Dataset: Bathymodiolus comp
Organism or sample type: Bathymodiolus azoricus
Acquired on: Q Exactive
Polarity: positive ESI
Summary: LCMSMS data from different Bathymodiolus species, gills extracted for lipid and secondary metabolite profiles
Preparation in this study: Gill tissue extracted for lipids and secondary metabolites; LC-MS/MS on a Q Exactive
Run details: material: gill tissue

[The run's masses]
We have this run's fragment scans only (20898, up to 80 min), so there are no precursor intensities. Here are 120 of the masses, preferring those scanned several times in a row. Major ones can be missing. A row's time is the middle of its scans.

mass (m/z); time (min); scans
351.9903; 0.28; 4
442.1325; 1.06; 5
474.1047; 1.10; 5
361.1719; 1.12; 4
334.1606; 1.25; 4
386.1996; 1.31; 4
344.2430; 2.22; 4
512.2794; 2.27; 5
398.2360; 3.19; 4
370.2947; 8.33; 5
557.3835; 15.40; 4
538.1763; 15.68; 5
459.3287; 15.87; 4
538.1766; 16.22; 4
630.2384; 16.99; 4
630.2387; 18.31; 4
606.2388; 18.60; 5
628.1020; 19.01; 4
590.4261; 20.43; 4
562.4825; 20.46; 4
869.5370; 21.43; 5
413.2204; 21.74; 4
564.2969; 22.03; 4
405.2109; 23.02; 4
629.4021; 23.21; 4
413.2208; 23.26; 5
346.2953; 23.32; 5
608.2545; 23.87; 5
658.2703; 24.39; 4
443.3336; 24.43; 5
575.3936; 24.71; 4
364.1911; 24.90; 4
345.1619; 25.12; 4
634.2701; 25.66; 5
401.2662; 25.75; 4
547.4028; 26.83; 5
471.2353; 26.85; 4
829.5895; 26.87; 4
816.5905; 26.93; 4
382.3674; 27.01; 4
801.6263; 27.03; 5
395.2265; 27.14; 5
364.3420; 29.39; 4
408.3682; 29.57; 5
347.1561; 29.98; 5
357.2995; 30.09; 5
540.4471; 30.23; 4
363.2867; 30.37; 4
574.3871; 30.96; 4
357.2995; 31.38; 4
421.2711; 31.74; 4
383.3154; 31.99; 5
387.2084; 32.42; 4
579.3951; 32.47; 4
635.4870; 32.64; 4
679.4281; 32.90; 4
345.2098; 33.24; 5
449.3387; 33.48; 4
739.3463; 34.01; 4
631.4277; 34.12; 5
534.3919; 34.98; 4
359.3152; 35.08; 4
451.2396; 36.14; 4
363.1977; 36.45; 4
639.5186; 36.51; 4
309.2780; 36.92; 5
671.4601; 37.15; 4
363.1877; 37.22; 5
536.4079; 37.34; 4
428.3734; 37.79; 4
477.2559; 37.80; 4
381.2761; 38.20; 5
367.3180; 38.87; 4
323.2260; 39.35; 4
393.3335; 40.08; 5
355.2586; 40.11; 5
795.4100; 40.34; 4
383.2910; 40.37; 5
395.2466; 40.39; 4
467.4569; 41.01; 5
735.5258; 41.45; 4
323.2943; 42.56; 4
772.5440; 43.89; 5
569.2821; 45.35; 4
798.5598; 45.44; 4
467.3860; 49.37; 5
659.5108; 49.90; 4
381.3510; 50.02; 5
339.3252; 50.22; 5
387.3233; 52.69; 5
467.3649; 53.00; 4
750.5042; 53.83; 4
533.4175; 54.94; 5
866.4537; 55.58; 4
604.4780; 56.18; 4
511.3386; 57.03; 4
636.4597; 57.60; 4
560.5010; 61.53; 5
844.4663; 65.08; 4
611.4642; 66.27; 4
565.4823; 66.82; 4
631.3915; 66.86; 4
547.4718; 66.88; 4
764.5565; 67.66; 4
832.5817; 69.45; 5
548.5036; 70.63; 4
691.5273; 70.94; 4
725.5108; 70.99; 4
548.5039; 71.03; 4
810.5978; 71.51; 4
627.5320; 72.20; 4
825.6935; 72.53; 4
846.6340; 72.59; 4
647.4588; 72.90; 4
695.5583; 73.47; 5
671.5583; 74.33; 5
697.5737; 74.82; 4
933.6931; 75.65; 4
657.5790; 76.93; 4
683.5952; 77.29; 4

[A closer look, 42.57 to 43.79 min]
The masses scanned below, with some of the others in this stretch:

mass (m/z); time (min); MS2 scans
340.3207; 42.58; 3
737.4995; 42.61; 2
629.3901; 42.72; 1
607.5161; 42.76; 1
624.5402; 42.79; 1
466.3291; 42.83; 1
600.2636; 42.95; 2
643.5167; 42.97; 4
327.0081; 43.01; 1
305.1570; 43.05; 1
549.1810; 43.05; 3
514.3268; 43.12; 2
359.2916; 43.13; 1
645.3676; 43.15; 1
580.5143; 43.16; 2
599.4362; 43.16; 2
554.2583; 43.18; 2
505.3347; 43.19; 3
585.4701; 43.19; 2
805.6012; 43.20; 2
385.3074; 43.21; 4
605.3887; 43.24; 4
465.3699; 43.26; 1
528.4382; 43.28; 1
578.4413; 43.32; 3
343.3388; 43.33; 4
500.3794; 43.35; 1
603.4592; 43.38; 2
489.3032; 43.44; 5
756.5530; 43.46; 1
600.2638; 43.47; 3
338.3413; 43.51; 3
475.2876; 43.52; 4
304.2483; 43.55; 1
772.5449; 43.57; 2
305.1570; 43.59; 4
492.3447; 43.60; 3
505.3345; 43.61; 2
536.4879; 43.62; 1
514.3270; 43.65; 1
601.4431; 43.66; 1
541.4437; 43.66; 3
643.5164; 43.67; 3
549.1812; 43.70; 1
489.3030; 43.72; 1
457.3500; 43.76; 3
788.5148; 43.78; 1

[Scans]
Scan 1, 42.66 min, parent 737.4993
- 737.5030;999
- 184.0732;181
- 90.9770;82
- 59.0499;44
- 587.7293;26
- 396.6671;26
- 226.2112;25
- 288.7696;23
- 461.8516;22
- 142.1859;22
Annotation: Fragments with one fitting formula: 59.0499 C3H7O+. No formula scored well. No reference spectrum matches.

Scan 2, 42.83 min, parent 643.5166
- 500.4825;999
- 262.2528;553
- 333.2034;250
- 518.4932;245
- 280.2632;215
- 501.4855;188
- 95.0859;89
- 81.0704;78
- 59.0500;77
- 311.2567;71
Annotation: Tentatively CCCCCCCCCC=CCCC=CC(O)C(COP(=O)(O)CCN)NC(=O)CCCCCCCCCCCCCCC or a related isomer (C36H71N2O5P, [M+H]+).
Candidates for C36H71N2O5P [M+H]+, with the chance of each:
  CCCCCCCCCC=CCCC=CC(O)C(COP(=O)(O)CCN)NC(=O)CCCCCCCCCCCCCCC 0.38
  something else 0.62
Annotated peaks:
  59.0500 C3H7O+
  81.0704 C6H9+
  95.0859 C7H11+
  262.2528 C18H32N+
  280.2632 C18H34NO+
  500.4825 C34H62NO+
  518.4932 C34H64NO2+

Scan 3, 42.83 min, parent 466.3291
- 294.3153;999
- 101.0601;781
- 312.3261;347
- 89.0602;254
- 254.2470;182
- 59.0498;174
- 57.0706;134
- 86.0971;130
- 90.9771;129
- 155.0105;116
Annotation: Likely formula C23H48NO6P ([M+H]+, ion C23H49NO6P+).
Annotated peaks:
  57.0706 C4H9+
  59.0498 C3H7O+
  86.0971 C5H12N+
  101.0601 C5H9O2+
  155.0105 C3H8O5P+
  294.3153 C20H40N+
  312.3261 C20H42NO+

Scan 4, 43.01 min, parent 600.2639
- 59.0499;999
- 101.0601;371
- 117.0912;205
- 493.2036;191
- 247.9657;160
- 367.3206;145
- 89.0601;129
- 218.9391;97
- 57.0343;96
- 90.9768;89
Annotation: Fragments with one fitting formula: 117.0912 C6H13O2+, 101.0601 C5H9O2+, 89.0601 C4H9O2+, 59.0499 C3H7O+, 57.0343 C3H5O+. No formula scored well. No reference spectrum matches.

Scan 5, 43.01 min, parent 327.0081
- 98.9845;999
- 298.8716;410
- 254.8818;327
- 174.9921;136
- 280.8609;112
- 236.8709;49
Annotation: Best ion formula, uncertain: C9H19Cl3O4P+.

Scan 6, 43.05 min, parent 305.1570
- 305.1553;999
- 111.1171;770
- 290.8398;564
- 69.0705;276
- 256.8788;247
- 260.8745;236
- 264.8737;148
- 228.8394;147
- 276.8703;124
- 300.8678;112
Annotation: Fragments with one fitting formula: 111.1171 C8H15+, 69.0705 C5H9+. No formula scored well. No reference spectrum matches.

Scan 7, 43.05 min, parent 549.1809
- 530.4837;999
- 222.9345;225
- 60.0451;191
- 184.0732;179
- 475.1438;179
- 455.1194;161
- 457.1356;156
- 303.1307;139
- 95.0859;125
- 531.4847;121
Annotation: Fragments with one fitting formula: 95.0859 C7H11+, 60.0451 C2H6NO+. No formula scored well. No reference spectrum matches.

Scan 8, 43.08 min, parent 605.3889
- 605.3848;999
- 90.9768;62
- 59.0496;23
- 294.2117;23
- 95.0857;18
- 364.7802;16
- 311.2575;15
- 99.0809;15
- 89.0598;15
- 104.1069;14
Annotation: Fragments with one fitting formula: 104.1069 C5H14NO+, 99.0809 C6H11O+, 95.0857 C7H11+, 89.0598 C4H9O2+, 59.0496 C3H7O+. Commonly read as 104.1069 (choline), 89.0598 (polyethylene glycol unit), though other structures fit. No formula scored well. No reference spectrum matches.

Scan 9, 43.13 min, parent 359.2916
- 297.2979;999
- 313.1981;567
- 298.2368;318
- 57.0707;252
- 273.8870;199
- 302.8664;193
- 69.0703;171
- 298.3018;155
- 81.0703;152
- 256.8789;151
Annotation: Fragments with one fitting formula: 81.0703 C6H9+, 69.0703 C5H9+, 57.0707 C4H9+. No formula scored well. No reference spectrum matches.

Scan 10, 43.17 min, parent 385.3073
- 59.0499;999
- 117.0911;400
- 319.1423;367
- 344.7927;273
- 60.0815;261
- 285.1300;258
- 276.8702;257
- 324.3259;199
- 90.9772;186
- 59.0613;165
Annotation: Fragments with one fitting formula: 117.0911 C6H13O2+, 60.0815 C3H10N+, 59.0499 C3H7O+. No formula scored well. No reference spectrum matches.

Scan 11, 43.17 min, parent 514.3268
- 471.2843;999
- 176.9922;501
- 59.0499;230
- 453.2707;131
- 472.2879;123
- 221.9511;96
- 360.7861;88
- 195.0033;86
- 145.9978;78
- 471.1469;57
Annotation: A weak lead: LPE O-20:2, C25H50NO6P, [M+Na]+.
Annotated peaks:
  59.0499 C3H7O+
  145.9978 C2H6NNaO3P+
  176.9922 C3H7NaO5P+
  195.0033 C3H9NaO6P+
  471.2843 C23H45NaO6P+

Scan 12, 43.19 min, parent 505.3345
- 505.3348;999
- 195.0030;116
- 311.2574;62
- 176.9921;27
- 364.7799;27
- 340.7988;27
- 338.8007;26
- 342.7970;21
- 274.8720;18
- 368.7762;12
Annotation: Best ion formula, uncertain: C24H50NaO9+. Another ion of the same compound would help confirm this.

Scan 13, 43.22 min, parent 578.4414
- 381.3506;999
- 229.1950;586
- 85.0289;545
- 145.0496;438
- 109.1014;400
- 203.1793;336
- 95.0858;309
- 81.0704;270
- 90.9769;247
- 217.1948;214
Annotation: Likely formula C34H56O6 ([M+NH4]+, ion C34H60NO6+).
Annotated peaks:
  81.0704 C6H9+
  85.0289 C4H5O2+
  95.0858 C7H11+
  109.1014 C8H13+
  145.0496 C6H9O4+
  203.1793 C15H23+
  217.1948 C16H25+
  229.1950 C17H25+

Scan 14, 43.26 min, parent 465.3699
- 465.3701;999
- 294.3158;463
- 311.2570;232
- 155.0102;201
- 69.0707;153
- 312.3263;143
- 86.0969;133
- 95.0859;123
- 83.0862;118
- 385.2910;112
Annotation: Fragments with one fitting formula: 95.0859 C7H11+, 86.0969 C5H12N+, 83.0862 C6H11+, 69.0707 C5H9+. No formula scored well. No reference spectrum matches.

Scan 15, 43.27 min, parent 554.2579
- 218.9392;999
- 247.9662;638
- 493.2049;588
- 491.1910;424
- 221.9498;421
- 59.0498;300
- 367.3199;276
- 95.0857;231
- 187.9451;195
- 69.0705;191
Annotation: Fragments with one fitting formula: 95.0857 C7H11+, 69.0705 C5H9+, 59.0498 C3H7O+. No formula scored well. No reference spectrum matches.

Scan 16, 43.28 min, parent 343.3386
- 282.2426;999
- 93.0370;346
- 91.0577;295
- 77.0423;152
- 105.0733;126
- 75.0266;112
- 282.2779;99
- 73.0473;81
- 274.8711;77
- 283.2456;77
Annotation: No formula scored well. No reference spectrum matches.

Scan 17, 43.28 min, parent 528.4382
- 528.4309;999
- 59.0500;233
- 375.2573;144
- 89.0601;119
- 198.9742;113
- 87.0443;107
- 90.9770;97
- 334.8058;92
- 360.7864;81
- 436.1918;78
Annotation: Fragments with one fitting formula: 89.0601 C4H9O2+, 87.0443 C4H7O2+, 59.0500 C3H7O+. Commonly read as 89.0601 (polyethylene glycol unit), though other structures fit. No formula scored well. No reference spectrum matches.

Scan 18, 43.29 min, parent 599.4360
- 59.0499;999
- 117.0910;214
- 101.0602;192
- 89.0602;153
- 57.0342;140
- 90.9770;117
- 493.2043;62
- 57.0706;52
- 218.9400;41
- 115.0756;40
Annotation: Tentatively CC(O)COC(C)COC(C)COC(C)COC(C)COCC(C)OCC(C)OCC(C)OCC(C)OCC(C)O or a related isomer (C30H62O11, [M+H]+). Class: Organooxygen compounds.
Annotated peaks:
  57.0342 C3H5O+
  57.0706 C4H9+
  59.0499 C3H7O+
  89.0602 C4H9O2+
  101.0602 C5H9O2+
  115.0756 C6H11O2+
  117.0910 C6H13O2+

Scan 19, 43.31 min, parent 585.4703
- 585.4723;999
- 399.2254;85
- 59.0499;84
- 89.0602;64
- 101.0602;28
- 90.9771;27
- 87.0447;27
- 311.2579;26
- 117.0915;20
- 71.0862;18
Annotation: Best ion formula, uncertain: C32H66NaO7+. Another ion of the same compound would help confirm this.
Annotated peaks:
  59.0499 C3H7O+
  71.0862 C5H11+
  87.0447 C4H7O2+
  101.0602 C5H9O2+
  117.0915 C6H13O2+
  311.2579 C19H35O3+
  585.4723 C32H66NaO7+ precursor

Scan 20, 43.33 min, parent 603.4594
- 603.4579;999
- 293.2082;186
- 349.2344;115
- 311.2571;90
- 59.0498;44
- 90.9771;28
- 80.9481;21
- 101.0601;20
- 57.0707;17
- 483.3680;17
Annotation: Likely formula C35H64O6 ([M+Na]+, ion C35H64NaO6+).
Annotated peaks:
  57.0707 C4H9+
  59.0498 C3H7O+
  101.0601 C5H9O2+
  293.2082 C16H30NaO3+
  311.2571 C17H36NaO3+
  349.2344 C19H34NaO4+
  603.4579 C35H64NaO6+ precursor

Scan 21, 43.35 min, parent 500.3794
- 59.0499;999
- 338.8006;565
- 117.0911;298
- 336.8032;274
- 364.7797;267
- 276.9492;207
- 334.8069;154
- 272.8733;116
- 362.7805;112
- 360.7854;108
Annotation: Ion formula C24H54NO9+; adduct and structure open. Another ion of the same compound would help confirm this. Some main peaks are unassigned, so the spectrum may be mixed.

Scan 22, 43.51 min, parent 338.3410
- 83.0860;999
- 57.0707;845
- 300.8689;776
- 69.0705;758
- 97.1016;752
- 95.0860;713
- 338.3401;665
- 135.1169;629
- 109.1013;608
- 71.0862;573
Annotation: Fragments with one fitting formula: 135.1169 C10H15+, 109.1013 C8H13+, 97.1016 C7H13+, 95.0860 C7H11+, 83.0860 C6H11+, 71.0862 C5H11+, 69.0705 C5H9+, 57.0707 C4H9+. No formula scored well. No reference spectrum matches.

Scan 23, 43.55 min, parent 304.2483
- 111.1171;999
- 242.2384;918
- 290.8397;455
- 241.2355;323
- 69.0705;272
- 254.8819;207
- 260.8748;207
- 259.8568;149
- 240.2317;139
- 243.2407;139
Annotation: Tentatively 2,2,4-Trimethyl-1,3-pentadienol diisobutyrate, CC(C)C(=O)OCC(C)(C)C(OC(=O)C(C)C)C(C)C (C16H30O4, [M+NH4]+). Some main peaks are unassigned, so the spectrum may be mixed.

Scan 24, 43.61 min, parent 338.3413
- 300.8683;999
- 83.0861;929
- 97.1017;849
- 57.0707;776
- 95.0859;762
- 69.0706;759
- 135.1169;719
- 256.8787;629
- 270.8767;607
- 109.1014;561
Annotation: Ion formula C22H44NO+; adduct and structure open. Possibly formed in the source.
Annotated peaks:
  57.0707 C4H9+
  69.0706 C5H9+
  83.0861 C6H11+
  95.0859 C7H11+
  97.1017 C7H13+
  109.1014 C8H13+
  135.1169 C10H15+

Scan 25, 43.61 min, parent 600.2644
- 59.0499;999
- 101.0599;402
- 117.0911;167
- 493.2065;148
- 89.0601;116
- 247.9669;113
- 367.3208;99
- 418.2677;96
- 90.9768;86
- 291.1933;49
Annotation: Fragments with one fitting formula: 117.0911 C6H13O2+, 101.0599 C5H9O2+, 89.0601 C4H9O2+, 59.0499 C3H7O+. No formula scored well. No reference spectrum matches.

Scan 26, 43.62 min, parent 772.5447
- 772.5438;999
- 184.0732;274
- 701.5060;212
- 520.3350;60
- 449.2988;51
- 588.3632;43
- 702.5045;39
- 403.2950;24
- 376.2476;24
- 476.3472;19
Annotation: No formula scored well. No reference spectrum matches.

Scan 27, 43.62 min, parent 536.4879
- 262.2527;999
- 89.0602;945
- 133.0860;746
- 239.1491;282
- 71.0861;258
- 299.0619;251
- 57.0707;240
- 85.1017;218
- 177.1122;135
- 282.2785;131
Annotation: Best ion formula, uncertain: C30H66NO6+.
Annotated peaks:
  57.0707 C4H9+
  71.0861 C5H11+
  85.1017 C6H13+
  239.1491 C10H23O6+
  262.2527 C18H32N+

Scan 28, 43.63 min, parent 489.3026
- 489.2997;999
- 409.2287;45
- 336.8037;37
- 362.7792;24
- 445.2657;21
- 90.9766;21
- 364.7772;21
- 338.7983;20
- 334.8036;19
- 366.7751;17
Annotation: No formula scored well. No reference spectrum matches.

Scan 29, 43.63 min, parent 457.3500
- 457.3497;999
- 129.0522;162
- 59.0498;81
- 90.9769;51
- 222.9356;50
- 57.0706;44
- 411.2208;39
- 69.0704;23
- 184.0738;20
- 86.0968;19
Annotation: Fragments with one fitting formula: 86.0968 C5H12N+, 69.0704 C5H9+, 59.0498 C3H7O+, 57.0706 C4H9+. No formula scored well. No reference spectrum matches.

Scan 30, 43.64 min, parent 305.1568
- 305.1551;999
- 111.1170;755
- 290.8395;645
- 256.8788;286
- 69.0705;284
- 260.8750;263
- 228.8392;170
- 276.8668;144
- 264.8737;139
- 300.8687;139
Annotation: Fragments with one fitting formula: 111.1170 C8H15+, 69.0705 C5H9+. No formula scored well. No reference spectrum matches.

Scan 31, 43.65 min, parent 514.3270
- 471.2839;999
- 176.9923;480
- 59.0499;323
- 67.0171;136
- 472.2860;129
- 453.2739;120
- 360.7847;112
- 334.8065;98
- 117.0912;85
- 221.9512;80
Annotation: A weak lead: LPE O-20:2, C25H50NO6P, [M+Na]+.
Annotated peaks:
  59.0499 C3H7O+
  67.0171 C4H3O+
  117.0912 C6H13O2+
  176.9923 C3H7NaO5P+
  453.2739 C23H43NaO5P+
  471.2839 C23H45NaO6P+

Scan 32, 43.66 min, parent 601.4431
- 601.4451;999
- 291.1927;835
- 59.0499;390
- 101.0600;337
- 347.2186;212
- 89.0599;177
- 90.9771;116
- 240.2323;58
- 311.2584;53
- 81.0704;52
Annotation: Best ion formula, uncertain: C35H62NaO6+.
Annotated peaks:
  59.0499 C3H7O+
  81.0704 C6H9+
  101.0600 C5H9O2+
  291.1927 C16H28NaO3+
  311.2584 C19H35O3+
  601.4451 C35H62NaO6+ precursor

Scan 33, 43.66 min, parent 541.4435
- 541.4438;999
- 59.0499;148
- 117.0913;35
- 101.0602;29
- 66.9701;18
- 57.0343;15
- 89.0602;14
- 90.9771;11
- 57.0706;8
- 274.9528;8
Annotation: Fragments with one fitting formula: 117.0913 C6H13O2+, 101.0602 C5H9O2+, 89.0602 C4H9O2+, 59.0499 C3H7O+, 57.0706 C4H9+, 57.0343 C3H5O+. Ranked ion formulas (unconfirmed): C30H62NaO6+, score 0.18. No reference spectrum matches.

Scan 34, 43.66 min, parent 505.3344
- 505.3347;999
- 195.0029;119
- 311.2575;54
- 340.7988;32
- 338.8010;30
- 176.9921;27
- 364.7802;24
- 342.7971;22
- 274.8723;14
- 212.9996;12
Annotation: Ion formula C24H50NaO9+; adduct and structure open. Another ion of the same compound would help confirm this.

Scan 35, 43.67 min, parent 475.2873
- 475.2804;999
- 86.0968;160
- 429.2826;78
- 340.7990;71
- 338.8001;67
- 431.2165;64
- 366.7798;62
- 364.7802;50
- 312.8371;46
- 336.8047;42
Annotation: Neutral losses: CH2O2 to 429.2826. Fragments with one fitting formula: 86.0968 C5H12N+. No formula scored well. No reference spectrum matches.

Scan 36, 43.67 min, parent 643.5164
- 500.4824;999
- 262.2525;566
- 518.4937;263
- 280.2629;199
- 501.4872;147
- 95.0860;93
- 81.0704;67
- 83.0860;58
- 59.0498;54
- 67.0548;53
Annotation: Tentatively CCCCCCCCCC=CCCC=CC(O)C(COP(=O)(O)CCN)NC(=O)CCCCCCCCCCCCCCC or a related isomer (C36H71N2O5P, [M+H]+). Class: Sphingolipids.
Candidates for C36H71N2O5P [M+H]+, with the chance of each:
  CCCCCCCCCC=CCCC=CC(O)C(COP(=O)(O)CCN)NC(=O)CCCCCCCCCCCCCCC 0.38
  something else 0.62
Annotated peaks:
  59.0498 C3H7O+
  67.0548 C5H7+
  81.0704 C6H9+
  83.0860 C6H11+
  95.0860 C7H11+
  262.2525 C18H32N+
  500.4824 C34H62NO+
  518.4937 C34H64NO2+

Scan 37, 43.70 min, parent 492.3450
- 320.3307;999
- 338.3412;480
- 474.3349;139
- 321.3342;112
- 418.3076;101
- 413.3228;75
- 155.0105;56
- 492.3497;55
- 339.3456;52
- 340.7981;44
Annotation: Likely the lipid LPE O-20:2 (C25H50NO6P, [M+H]+).
Annotated peaks:
  155.0105 C3H8O5P+
  320.3307 C22H42N+
  338.3412 C22H44NO+
  418.3076 C22H45NO4P+
  474.3349 C25H49NO5P+
  492.3497 C25H51NO6P+ precursor

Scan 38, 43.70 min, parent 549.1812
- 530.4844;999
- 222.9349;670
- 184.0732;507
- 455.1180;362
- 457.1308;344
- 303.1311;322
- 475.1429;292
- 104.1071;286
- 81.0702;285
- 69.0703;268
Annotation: Fragments with one fitting formula: 104.1071 C5H14NO+, 81.0702 C6H9+, 69.0703 C5H9+. Commonly read as 104.1071 (choline), though other structures fit. No formula scored well. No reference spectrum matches.

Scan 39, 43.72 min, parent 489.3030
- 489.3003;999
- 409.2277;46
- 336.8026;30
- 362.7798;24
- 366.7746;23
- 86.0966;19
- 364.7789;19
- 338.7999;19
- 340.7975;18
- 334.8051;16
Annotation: Fragments with one fitting formula: 86.0966 C5H12N+. Commonly read as 86.0966 (leucine or isoleucine immonium), though other structures fit. No formula scored well. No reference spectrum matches.

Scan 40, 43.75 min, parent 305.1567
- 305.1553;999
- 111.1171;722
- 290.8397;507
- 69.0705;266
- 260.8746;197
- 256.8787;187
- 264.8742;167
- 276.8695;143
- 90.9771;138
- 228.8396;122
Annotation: Fragments with one fitting formula: 111.1171 C8H15+, 69.0705 C5H9+. No formula scored well. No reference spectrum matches.

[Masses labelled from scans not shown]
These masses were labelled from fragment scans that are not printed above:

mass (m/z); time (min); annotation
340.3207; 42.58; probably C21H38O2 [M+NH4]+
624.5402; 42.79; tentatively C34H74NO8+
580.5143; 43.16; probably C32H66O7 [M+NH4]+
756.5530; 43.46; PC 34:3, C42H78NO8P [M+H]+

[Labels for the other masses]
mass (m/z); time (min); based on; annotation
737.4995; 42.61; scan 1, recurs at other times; unknown (perhaps background, or a peak's tail)
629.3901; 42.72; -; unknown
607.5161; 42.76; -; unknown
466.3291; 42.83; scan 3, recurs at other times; probably C23H48NO6P [M+H]+ (perhaps background, or a peak's tail)
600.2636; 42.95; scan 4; unknown
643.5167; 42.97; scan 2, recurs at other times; tentatively CCCCCCCCCC=CCCC=CC(O)C(COP(=O)(O)CCN)NC(=O)CCCCCCCCCCCCCCC or an isomer, C36H71N2O5P [M+H]+ (perhaps background, or a peak's tail)
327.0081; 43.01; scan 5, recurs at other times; tentatively C9H19Cl3O4P+ (perhaps background, or a peak's tail)
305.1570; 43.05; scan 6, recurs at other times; unknown (perhaps background, or a peak's tail)
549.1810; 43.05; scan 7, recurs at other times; unknown (perhaps background, or a peak's tail)
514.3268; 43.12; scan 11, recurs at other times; tentatively LPE O-20:2, C25H50NO6P [M+Na]+ (perhaps background, or a peak's tail)
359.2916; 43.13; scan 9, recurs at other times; unknown (perhaps background, or a peak's tail)
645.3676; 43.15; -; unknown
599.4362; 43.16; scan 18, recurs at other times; tentatively CC(O)COC(C)COC(C)COC(C)COC(C)COCC(C)OCC(C)OCC(C)OCC(C)OCC(C)O or an isomer, C30H62O11 [M+H]+, usually a lab contaminant (perhaps background, or a peak's tail)
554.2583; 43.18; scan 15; unknown
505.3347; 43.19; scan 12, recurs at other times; tentatively C24H50NaO9+ (perhaps background, or a peak's tail)
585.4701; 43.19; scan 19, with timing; probably [M+Na]+ of the molecule that gives 580.5143 (C32H66O7)
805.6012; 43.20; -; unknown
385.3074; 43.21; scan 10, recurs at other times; unknown (perhaps background, or a peak's tail)
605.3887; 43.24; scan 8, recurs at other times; unknown (perhaps background, or a peak's tail)
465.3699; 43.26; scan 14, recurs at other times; unknown (perhaps background, or a peak's tail)
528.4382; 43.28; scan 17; unknown
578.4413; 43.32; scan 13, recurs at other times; probably C34H56O6 [M+NH4]+ (perhaps background, or a peak's tail)
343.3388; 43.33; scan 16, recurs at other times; unknown (perhaps background, or a peak's tail)
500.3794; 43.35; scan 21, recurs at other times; probably C24H54NO9+ (the spectrum may be mixed) (perhaps background, or a peak's tail)
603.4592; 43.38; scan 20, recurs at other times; probably C35H64O6 [M+Na]+ (perhaps background, or a peak's tail)
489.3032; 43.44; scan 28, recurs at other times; unknown (perhaps background, or a peak's tail)
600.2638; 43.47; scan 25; unknown
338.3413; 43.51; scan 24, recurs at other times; C22H44NO+ (perhaps background, or a peak's tail)
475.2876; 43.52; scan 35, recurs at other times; unknown (perhaps background, or a peak's tail)
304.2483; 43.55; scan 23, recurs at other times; tentatively 2,2,4-Trimethyl-1,3-pentadienol diisobutyrate, C16H30O4 [M+NH4]+ (the spectrum may be mixed), usually a lab contaminant (perhaps background, or a peak's tail)
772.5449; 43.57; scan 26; unknown
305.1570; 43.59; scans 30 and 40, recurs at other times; unknown (perhaps background, or a peak's tail)
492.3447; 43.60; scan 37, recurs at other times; likely LPE O-20:2, C25H50NO6P [M+H]+ (perhaps background, or a peak's tail)
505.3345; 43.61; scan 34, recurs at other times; probably C24H50NaO9+ (perhaps background, or a peak's tail)
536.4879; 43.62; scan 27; tentatively C30H66NO6+
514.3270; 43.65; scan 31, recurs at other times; tentatively LPE O-20:2, C25H50NO6P [M+Na]+ (perhaps background, or a peak's tail)
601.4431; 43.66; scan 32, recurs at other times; tentatively C35H62NaO6+ (perhaps background, or a peak's tail)
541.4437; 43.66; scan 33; unknown
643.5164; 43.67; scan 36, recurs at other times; tentatively CCCCCCCCCC=CCCC=CC(O)C(COP(=O)(O)CCN)NC(=O)CCCCCCCCCCCCCCC or an isomer, C36H71N2O5P [M+H]+ (perhaps background, or a peak's tail)
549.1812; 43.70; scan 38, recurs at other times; unknown (perhaps background, or a peak's tail)
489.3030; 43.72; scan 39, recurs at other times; unknown (perhaps background, or a peak's tail)
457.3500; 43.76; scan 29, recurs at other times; unknown (perhaps background, or a peak's tail)
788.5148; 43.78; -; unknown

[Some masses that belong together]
- At 43.16 min, 2 masses probably come from one molecule, C32H66O7: 580.5143 [M+NH4]+ and 585.4701 [M+Na]+.